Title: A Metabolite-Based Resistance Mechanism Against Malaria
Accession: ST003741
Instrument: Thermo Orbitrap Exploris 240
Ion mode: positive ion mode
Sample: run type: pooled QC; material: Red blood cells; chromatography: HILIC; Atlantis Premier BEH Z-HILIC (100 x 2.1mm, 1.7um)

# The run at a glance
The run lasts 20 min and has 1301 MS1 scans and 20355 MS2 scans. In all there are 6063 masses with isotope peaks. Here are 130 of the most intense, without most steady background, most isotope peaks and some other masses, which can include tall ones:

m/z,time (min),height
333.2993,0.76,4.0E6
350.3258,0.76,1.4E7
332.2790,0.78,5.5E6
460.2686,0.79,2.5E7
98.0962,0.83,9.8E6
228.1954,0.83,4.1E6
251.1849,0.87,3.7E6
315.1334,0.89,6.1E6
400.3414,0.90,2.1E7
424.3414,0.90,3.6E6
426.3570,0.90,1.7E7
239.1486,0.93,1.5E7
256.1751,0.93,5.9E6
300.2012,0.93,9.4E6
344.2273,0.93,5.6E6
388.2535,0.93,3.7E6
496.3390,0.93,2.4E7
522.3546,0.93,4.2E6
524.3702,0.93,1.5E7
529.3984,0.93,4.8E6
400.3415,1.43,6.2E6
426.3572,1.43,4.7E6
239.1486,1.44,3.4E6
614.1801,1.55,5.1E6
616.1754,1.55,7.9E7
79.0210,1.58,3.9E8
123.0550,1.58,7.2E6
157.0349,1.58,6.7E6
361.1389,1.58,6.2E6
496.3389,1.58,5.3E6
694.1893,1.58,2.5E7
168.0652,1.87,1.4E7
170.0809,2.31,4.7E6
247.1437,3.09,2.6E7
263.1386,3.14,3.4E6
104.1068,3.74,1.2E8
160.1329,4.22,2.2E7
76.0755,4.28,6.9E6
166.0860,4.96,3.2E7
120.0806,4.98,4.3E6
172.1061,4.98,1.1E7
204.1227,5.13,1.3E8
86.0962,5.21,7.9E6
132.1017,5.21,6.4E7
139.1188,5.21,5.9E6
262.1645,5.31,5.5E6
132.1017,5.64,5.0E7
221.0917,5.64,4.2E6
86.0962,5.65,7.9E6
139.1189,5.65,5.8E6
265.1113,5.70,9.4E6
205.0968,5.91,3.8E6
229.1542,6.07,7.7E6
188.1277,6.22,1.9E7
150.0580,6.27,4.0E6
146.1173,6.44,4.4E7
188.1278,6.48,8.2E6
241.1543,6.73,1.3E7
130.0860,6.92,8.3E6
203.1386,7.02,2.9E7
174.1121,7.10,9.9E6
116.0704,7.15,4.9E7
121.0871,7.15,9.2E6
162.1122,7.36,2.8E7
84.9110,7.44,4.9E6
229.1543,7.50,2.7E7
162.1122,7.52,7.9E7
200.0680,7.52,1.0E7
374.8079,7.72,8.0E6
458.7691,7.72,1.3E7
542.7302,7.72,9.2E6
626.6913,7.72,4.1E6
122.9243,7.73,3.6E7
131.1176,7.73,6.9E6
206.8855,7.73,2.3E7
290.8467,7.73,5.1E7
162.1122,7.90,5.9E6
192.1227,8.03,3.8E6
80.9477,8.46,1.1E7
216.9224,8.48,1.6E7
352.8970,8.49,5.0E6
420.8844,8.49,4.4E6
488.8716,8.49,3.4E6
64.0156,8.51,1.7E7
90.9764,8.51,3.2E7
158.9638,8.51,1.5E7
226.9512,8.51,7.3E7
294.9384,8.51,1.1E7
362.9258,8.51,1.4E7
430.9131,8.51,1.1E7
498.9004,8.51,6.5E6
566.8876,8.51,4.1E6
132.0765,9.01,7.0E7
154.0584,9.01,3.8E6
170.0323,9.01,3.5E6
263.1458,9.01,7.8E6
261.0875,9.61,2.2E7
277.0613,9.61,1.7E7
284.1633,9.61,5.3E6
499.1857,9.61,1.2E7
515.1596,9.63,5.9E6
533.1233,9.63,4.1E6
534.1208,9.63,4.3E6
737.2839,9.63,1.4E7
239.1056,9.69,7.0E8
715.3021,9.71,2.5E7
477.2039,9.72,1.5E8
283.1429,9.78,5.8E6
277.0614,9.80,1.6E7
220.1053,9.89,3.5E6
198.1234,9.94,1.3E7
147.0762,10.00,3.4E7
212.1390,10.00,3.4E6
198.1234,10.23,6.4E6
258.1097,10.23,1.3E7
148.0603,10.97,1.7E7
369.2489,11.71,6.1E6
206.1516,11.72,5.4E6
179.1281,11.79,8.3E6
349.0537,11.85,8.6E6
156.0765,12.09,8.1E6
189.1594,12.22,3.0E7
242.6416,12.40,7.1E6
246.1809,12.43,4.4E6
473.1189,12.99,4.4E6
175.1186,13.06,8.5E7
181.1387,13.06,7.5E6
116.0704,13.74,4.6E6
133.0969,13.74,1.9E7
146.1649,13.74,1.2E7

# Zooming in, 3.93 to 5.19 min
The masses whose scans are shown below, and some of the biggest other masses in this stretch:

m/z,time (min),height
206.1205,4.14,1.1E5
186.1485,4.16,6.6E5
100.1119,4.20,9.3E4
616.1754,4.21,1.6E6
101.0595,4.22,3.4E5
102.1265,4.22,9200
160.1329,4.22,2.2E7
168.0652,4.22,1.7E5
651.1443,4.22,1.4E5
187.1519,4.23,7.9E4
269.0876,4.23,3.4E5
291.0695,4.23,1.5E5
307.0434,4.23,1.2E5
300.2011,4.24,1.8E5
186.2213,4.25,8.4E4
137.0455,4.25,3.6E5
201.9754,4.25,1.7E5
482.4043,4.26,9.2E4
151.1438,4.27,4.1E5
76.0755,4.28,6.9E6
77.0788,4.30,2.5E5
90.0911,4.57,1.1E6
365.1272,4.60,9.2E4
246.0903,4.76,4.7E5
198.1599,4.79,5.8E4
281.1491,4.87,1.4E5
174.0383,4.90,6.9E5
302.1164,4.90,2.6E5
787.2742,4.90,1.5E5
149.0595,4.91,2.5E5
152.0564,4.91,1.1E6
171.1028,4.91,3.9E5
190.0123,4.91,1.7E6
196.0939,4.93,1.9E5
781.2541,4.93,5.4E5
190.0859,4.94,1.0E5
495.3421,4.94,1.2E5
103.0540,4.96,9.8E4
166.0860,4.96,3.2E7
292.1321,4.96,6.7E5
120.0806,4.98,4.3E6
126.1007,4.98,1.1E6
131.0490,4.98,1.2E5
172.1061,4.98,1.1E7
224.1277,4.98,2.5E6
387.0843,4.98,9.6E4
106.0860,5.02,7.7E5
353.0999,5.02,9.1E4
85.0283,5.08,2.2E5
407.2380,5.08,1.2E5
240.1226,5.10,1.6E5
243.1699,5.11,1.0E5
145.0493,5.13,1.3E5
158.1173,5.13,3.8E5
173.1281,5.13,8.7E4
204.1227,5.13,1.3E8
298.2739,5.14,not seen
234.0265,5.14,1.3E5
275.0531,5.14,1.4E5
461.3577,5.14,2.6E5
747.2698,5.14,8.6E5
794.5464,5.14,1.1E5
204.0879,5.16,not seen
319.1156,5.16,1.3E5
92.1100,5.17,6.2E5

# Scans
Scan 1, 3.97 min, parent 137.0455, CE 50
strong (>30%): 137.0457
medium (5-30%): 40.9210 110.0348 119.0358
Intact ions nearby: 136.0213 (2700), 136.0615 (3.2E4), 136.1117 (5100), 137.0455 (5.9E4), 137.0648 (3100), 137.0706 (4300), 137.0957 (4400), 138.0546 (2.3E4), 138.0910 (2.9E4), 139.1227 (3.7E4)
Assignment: [M+H]+ of C5H4N4O; a weak lead is Allopurinol, Oc1ncnc2n[nH]cc12 or something close to it.
Annotated peaks:
- 137.0457: precursor
- 119.0358: C5H3N4+ loss of H2O
- 110.0348: C4H4N3O+ loss of HCN
Chance of each structure for C5H4N4O [M+H]+:
- Allopurinol, Oc1ncnc2n[nH]cc12: 49%
- 9-hydroxypurine, On1cnc2cncnc21: 13%
- 1,4-dihydropyrazolo[4,5-d]pyrimidin-5-one, O=c1ncc2[nH]ncc2[nH]1: 3%
- something else: 35%

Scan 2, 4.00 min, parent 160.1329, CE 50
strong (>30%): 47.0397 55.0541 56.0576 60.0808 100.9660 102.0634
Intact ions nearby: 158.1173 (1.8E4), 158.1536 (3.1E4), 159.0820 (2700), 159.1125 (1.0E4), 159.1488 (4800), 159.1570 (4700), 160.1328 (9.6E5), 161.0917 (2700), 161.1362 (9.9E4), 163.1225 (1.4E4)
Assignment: Composition C8H18NO2+; not identified further. Much of the strong signal is not assigned to this ion.

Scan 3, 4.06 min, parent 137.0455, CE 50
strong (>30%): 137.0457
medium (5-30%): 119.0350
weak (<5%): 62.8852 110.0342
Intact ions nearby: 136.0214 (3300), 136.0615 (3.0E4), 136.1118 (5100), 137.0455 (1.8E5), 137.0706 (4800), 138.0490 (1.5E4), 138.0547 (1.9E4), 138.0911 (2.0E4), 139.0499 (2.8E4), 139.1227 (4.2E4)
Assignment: [M+H]+ of C5H4N4O; a weak lead is Allopurinol, Oc1ncnc2n[nH]cc12 or something close to it.
Annotated peaks:
- 137.0457: precursor
- 119.0350: C5H3N4+ loss of H2O
- 110.0342: C4H4N3O+ loss of HCN
Chance of each structure for C5H4N4O [M+H]+:
- Allopurinol, Oc1ncnc2n[nH]cc12: 49%
- Hypoxanthine, Oc1ncnc2nc[nH]c12: 9%
- 9-hydroxypurine, On1cnc2cncnc21: 7%
- something else: 35%

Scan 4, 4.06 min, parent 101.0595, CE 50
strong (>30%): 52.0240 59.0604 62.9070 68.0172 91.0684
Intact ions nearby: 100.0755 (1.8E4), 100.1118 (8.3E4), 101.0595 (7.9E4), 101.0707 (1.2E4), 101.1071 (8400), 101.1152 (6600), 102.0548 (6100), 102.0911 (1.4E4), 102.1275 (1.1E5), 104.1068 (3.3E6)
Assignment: Ion formula probably C5H9O2+. Much of the strong signal is not assigned to this ion.

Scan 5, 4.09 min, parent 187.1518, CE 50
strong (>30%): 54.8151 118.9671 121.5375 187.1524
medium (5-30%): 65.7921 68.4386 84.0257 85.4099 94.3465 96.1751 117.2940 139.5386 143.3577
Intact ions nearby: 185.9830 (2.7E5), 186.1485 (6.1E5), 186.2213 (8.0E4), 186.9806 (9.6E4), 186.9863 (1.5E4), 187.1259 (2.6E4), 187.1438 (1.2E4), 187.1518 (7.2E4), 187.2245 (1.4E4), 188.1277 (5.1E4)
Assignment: Composition C10H20NO2+; not identified further. The selected precursor is its M+1 isotope peak. The spectrum may be mixed.

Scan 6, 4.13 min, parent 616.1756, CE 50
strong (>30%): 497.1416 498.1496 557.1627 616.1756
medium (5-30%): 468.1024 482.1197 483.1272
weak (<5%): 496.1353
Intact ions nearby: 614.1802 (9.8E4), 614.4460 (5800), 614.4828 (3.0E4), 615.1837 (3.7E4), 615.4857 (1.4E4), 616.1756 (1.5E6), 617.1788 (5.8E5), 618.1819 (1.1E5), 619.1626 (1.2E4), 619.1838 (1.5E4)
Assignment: Tentative formulas, best first: C28H30N3O13+, score 0.15. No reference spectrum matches.

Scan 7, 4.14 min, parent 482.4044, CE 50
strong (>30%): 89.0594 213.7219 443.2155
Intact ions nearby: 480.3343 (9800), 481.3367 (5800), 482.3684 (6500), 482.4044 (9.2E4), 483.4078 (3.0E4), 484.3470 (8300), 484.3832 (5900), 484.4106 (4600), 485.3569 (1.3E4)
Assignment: Ion formula probably C25H56NO7+. This scan alone may not settle the call. Much of the strong signal is not assigned to this ion.

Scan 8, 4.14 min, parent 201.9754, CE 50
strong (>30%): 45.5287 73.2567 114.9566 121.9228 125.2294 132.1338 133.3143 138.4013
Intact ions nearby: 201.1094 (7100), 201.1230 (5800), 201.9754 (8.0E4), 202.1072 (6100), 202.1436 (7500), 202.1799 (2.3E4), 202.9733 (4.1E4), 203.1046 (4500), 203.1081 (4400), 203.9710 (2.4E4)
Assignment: Reads as inorganic or metal-containing ion. This scan alone may not settle the call.

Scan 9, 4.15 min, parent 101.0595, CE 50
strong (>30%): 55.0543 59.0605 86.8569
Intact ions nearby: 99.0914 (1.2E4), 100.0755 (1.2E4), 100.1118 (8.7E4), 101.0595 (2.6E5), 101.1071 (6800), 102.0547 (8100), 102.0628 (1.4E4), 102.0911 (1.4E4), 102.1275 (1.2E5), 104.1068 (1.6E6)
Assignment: Likely formula C5H8O2 ([M+H]+, ion C5H9O2+). Much of the strong signal is not assigned to this ion.

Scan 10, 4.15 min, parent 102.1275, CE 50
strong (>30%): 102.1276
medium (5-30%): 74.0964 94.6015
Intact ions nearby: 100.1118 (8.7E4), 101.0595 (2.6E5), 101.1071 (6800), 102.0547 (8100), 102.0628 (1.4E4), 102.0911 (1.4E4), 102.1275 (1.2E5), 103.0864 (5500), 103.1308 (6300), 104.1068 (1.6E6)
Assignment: Likely formula C6H15N ([M+H]+, ion C6H16N+). This scan alone may not settle the call.
Annotated peaks:
- 102.1276: precursor
- 74.0964: C4H12N+ loss of C2H4
Chance of each structure for C6H15N [M+H]+:
- Triethylamine, CCN(CC)CC: 44%
- hexylamine, CCCCCCN: 6%
- something else: 50%

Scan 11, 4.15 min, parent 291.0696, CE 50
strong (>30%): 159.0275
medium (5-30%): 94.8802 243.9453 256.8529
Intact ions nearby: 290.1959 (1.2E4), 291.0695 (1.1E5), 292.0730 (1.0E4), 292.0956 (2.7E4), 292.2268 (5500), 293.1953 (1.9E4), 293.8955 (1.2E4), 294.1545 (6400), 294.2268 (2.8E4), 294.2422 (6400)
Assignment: Ion formula probably C10H12N4NaO5+.
Annotated peaks:
- 159.0275: C5H4N4NaO+ loss of C5H8O4
Chance of each structure for C10H12N4O5 [M+Na]+:
- Inosine, O=c1nc[nH]c2c1ncn2C1OC(CO)C(O)C1O: 42%
- something else: 58%

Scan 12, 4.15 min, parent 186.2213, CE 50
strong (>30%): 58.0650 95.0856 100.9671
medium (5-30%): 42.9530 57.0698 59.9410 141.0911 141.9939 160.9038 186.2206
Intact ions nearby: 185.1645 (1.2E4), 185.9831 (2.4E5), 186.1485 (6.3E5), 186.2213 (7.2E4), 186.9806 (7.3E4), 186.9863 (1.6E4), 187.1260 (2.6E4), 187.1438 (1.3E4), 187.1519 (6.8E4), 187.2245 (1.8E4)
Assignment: Composition C12H28N+; not identified further. The spectrum may be mixed.

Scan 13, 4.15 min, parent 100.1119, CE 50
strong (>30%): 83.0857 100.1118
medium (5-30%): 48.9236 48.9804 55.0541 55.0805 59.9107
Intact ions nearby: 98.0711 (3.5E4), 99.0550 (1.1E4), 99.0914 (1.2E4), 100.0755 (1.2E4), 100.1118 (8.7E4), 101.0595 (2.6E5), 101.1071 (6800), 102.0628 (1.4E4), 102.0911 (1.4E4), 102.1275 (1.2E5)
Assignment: Composition C6H14N+; not identified further.

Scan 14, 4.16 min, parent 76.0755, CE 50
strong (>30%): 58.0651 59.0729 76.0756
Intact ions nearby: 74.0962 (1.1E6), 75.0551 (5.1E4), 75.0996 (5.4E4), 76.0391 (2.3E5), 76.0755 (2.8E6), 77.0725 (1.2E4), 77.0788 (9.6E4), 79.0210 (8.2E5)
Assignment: Composition C3H10NO+; not identified further. May be an in-source fragment.
Annotated peaks:
- 76.0756: precursor
- 58.0651: C3H8N+ loss of H2O

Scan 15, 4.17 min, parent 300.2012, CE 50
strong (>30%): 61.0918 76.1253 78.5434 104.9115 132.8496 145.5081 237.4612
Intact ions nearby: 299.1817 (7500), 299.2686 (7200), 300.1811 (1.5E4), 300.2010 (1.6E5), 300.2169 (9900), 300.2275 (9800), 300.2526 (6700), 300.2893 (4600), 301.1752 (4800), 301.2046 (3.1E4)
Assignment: Ion formula probably C12H30NO7+. This scan alone may not settle the call. Much of the strong signal is not assigned to this ion.

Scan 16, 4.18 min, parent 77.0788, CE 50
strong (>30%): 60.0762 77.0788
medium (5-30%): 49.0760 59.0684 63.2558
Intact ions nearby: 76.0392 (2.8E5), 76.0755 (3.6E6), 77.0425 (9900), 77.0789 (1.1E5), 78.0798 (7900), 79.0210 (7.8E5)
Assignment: Composition C3H10NO+; not identified further. The selected precursor is its M+1 isotope peak.

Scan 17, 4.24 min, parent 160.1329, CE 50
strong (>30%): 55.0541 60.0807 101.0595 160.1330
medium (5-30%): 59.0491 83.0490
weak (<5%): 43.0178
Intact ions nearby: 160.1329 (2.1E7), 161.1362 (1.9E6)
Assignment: Composition C8H18NO2+; not identified further.
Annotated peaks:
- 160.1330: precursor
- 101.0595: C5H9O2+ loss of C3H9N
- 83.0490: C5H7O+
- 60.0807: C3H10N+ loss of C5H8O2
- 59.0491: C3H7O+ loss of C5H11NO
- 55.0541: C4H7+ loss of C4H11NO2
- 43.0178: C2H3O+ loss of C6H15NO

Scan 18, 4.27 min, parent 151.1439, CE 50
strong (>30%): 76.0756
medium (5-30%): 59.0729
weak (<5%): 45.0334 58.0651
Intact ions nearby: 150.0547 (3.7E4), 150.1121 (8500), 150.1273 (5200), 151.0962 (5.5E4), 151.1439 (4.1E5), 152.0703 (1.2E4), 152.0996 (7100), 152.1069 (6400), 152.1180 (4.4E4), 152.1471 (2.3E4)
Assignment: Composition C6H19N2O2+; not identified further.
Annotated peaks:
- 76.0756: C3H10NO+ loss of C3H9NO
- 58.0651: C3H8N+
- 45.0334: C2H5O+

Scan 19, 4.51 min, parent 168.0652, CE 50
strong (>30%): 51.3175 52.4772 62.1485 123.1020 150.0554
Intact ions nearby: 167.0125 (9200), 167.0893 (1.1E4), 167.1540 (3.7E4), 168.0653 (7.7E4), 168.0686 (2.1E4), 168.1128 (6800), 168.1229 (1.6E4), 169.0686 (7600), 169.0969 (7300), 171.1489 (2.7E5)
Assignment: Composition C8H10NO3+; not identified further. This scan alone may not settle the call. Much of the strong signal is not assigned to this ion.

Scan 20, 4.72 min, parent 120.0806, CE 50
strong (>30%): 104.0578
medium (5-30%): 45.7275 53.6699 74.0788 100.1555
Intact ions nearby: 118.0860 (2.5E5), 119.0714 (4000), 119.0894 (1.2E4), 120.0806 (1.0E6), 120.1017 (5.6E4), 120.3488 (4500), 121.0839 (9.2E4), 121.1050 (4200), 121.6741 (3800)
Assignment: Composition C8H10N+; not identified further. This scan alone may not settle the call. Much of the strong signal is not assigned to this ion.

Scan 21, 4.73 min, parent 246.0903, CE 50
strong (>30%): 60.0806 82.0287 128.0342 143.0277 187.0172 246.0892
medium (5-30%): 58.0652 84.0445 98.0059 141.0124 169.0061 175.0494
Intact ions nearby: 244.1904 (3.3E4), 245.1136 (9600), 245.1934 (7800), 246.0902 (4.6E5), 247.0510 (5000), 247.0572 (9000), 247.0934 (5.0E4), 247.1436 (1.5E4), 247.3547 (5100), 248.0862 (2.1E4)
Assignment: Composition C9H16N3O3S+; not identified further.
Annotated peaks:
- 246.0892: precursor
- 187.0172: C6H7N2O3S+ loss of C3H9N
- 169.0061: C6H5N2O2S+
- 143.0277: C5H7N2OS+ loss of C4H9NO2
- 141.0124: C5H5N2OS+ loss of C4H11NO2
- 128.0342: C5H6NO3+ loss of C4H10N2S
- 98.0059: C4H4NS+ loss of C5H12N2O3
- 84.0445: C4H6NO+ loss of C5H10N2O2S
- 82.0287: C4H4NO+ loss of C5H12N2O2S
- 60.0806: C3H10N+ loss of C6H6N2O3S
- 58.0652: C3H8N+ loss of C6H8N2O3S
Chance of each structure for C9H15N3O3S [M+H]+:
- C[N+](C)(C)C(CC1NC(=S)NC1=O)C(=O)[O-] (in silico): 8%
- C[N+](C)(C)C(C(=O)[O-])C(O)c1c[nH]c(=S)[nH]1: 6%
- something else: 86%

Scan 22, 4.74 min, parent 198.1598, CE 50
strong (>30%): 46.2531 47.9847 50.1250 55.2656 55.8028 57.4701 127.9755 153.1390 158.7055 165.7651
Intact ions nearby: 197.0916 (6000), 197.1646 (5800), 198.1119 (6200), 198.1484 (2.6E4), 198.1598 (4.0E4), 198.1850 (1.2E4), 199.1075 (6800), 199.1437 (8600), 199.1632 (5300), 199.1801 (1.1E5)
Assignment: Ion formula probably C10H20N3O+. This scan alone may not settle the call. Much of the strong signal is not assigned to this ion. The spectrum may be mixed.

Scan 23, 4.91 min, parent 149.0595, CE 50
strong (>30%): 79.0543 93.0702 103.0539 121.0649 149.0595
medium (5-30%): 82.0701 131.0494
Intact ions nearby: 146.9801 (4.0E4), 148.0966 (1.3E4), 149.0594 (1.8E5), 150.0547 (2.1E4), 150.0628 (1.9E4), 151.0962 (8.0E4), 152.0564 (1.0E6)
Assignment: Composition C9H9O2+; not identified further.
Annotated peaks:
- 149.0595: precursor
- 131.0494: C9H7O+ loss of H2O
- 121.0649: C8H9O+ loss of CO
- 103.0539: C8H7+ loss of CH2O2
- 93.0702: C7H9+ loss of C2O2
- 79.0543: C6H7+ loss of C3H2O2

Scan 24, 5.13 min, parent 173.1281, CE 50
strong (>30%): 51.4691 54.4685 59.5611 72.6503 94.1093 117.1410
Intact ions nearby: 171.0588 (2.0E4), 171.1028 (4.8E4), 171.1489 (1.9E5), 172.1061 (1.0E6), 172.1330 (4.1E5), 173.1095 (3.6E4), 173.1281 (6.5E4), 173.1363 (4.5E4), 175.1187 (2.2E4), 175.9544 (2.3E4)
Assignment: Composition C8H17N2O2+; not identified further. Another ion of the same compound would help confirm this. Much of the strong signal is not assigned to this ion. The spectrum may be mixed.

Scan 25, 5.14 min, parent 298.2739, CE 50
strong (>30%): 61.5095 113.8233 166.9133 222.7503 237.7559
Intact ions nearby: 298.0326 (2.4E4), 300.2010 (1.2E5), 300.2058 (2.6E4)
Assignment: Ion formula probably C18H36NO2+. Much of the strong signal is not assigned to this ion.

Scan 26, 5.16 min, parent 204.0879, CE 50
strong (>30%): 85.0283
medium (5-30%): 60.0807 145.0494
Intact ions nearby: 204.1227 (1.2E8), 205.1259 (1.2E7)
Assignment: No confident formula. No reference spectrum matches. The spectrum may be mixed.

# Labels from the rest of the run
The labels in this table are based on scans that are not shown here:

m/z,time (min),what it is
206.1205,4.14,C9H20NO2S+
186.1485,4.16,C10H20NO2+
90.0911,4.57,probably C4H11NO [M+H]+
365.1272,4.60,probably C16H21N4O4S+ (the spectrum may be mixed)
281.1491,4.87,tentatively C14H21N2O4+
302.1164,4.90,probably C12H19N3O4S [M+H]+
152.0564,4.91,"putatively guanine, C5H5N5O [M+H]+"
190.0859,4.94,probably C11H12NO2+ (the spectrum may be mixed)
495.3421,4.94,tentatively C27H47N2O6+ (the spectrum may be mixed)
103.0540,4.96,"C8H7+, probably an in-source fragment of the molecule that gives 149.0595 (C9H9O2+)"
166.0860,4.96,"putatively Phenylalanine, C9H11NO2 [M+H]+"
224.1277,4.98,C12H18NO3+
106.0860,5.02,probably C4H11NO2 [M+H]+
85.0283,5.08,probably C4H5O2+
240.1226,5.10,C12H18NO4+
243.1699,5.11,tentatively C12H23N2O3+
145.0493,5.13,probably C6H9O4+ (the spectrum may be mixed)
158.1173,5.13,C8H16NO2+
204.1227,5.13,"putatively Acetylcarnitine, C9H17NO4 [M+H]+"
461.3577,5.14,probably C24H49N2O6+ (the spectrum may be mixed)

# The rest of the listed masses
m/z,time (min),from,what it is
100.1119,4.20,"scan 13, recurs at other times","probably C6H14N+ (perhaps background, or a peak's tail)"
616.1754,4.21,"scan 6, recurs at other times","unassigned (perhaps background, or a peak's tail)"
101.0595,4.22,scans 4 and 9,probably C5H8O2 [M+H]+ (the spectrum may be mixed)
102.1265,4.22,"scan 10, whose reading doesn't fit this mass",unassigned
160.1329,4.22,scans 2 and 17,probably C8H18NO2+ (the spectrum may be mixed)
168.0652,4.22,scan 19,probably C8H10NO3+ (the spectrum may be mixed)
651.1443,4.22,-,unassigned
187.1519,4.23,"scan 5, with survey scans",probably an isotope peak of 186.1485
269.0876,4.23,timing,probably [M+H]+ of the molecule that gives 291.0695 (tentatively C10H12N4O5)
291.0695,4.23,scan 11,"tentatively C10H12N4NaO5+, which with 269.0876 and 307.0434 fits [M+Na]+ of C10H12N4O5"
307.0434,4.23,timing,probably [M+K]+ of the molecule that gives 291.0695 (tentatively C10H12N4O5)
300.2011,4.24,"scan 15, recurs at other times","tentatively C12H30NO7+ (the spectrum may be mixed) (perhaps background, or a peak's tail)"
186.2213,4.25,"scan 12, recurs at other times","probably C12H28N+ (the spectrum may be mixed) (perhaps background, or a peak's tail)"
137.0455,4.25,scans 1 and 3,"tentatively Allopurinol or an isomer, C5H4N4O [M+H]+"
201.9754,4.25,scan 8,probably an inorganic or metal-containing ion
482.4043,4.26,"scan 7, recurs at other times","tentatively C25H56NO7+ (the spectrum may be mixed) (perhaps background, or a peak's tail)"
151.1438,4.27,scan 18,C6H19N2O2+
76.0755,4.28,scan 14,C3H10NO+
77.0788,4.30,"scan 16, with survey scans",probably an isotope peak of 76.0755
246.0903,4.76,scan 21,C9H16N3O3S+
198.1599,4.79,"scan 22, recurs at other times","tentatively C10H20N3O+ (the spectrum may be mixed) (perhaps background, or a peak's tail)"
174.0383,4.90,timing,probably [M+Na]+ of the molecule that gives 152.0564 (putatively guanine)
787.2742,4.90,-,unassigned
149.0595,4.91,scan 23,C9H9O2+
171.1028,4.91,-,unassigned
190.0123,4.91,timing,probably [M+K]+ of the molecule that gives 152.0564 (putatively guanine)
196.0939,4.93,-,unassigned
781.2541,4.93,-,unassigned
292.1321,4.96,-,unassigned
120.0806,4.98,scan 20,probably C8H10N+ (the spectrum may be mixed)
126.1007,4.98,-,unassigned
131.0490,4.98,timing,probably an in-source fragment of the molecule that gives 149.0595 (C9H9O2+)
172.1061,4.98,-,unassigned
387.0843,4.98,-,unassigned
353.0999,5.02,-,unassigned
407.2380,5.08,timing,probably [2M+H]+ of the molecule that gives 204.1227 (putatively Acetylcarnitine)
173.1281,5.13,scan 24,probably C8H17N2O2+ (the spectrum may be mixed)
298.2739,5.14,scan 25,"tentatively C18H36NO2+ (the spectrum may be mixed) (not in the survey scan, so doubtful)"
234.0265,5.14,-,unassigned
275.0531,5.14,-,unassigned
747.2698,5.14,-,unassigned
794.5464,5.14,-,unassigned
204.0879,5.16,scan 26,unassigned
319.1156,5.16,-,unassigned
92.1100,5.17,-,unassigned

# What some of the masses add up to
- At 4.23 min, 3 masses probably come from one molecule, C10H12N4O5: 291.0695 [M+Na]+, 269.0876 [M+H]+ and 307.0434 [M+K]+.
- At 4.91 min, 3 masses probably come from one molecule, putatively guanine (C5H5N5O): 152.0564 [M+H]+, 174.0383 [M+Na]+ and 190.0123 [M+K]+.
- At 5.13 min, 2 masses probably come from one molecule, putatively Acetylcarnitine (C9H17NO4): 204.1227 [M+H]+ and 407.2380 [2M+H]+.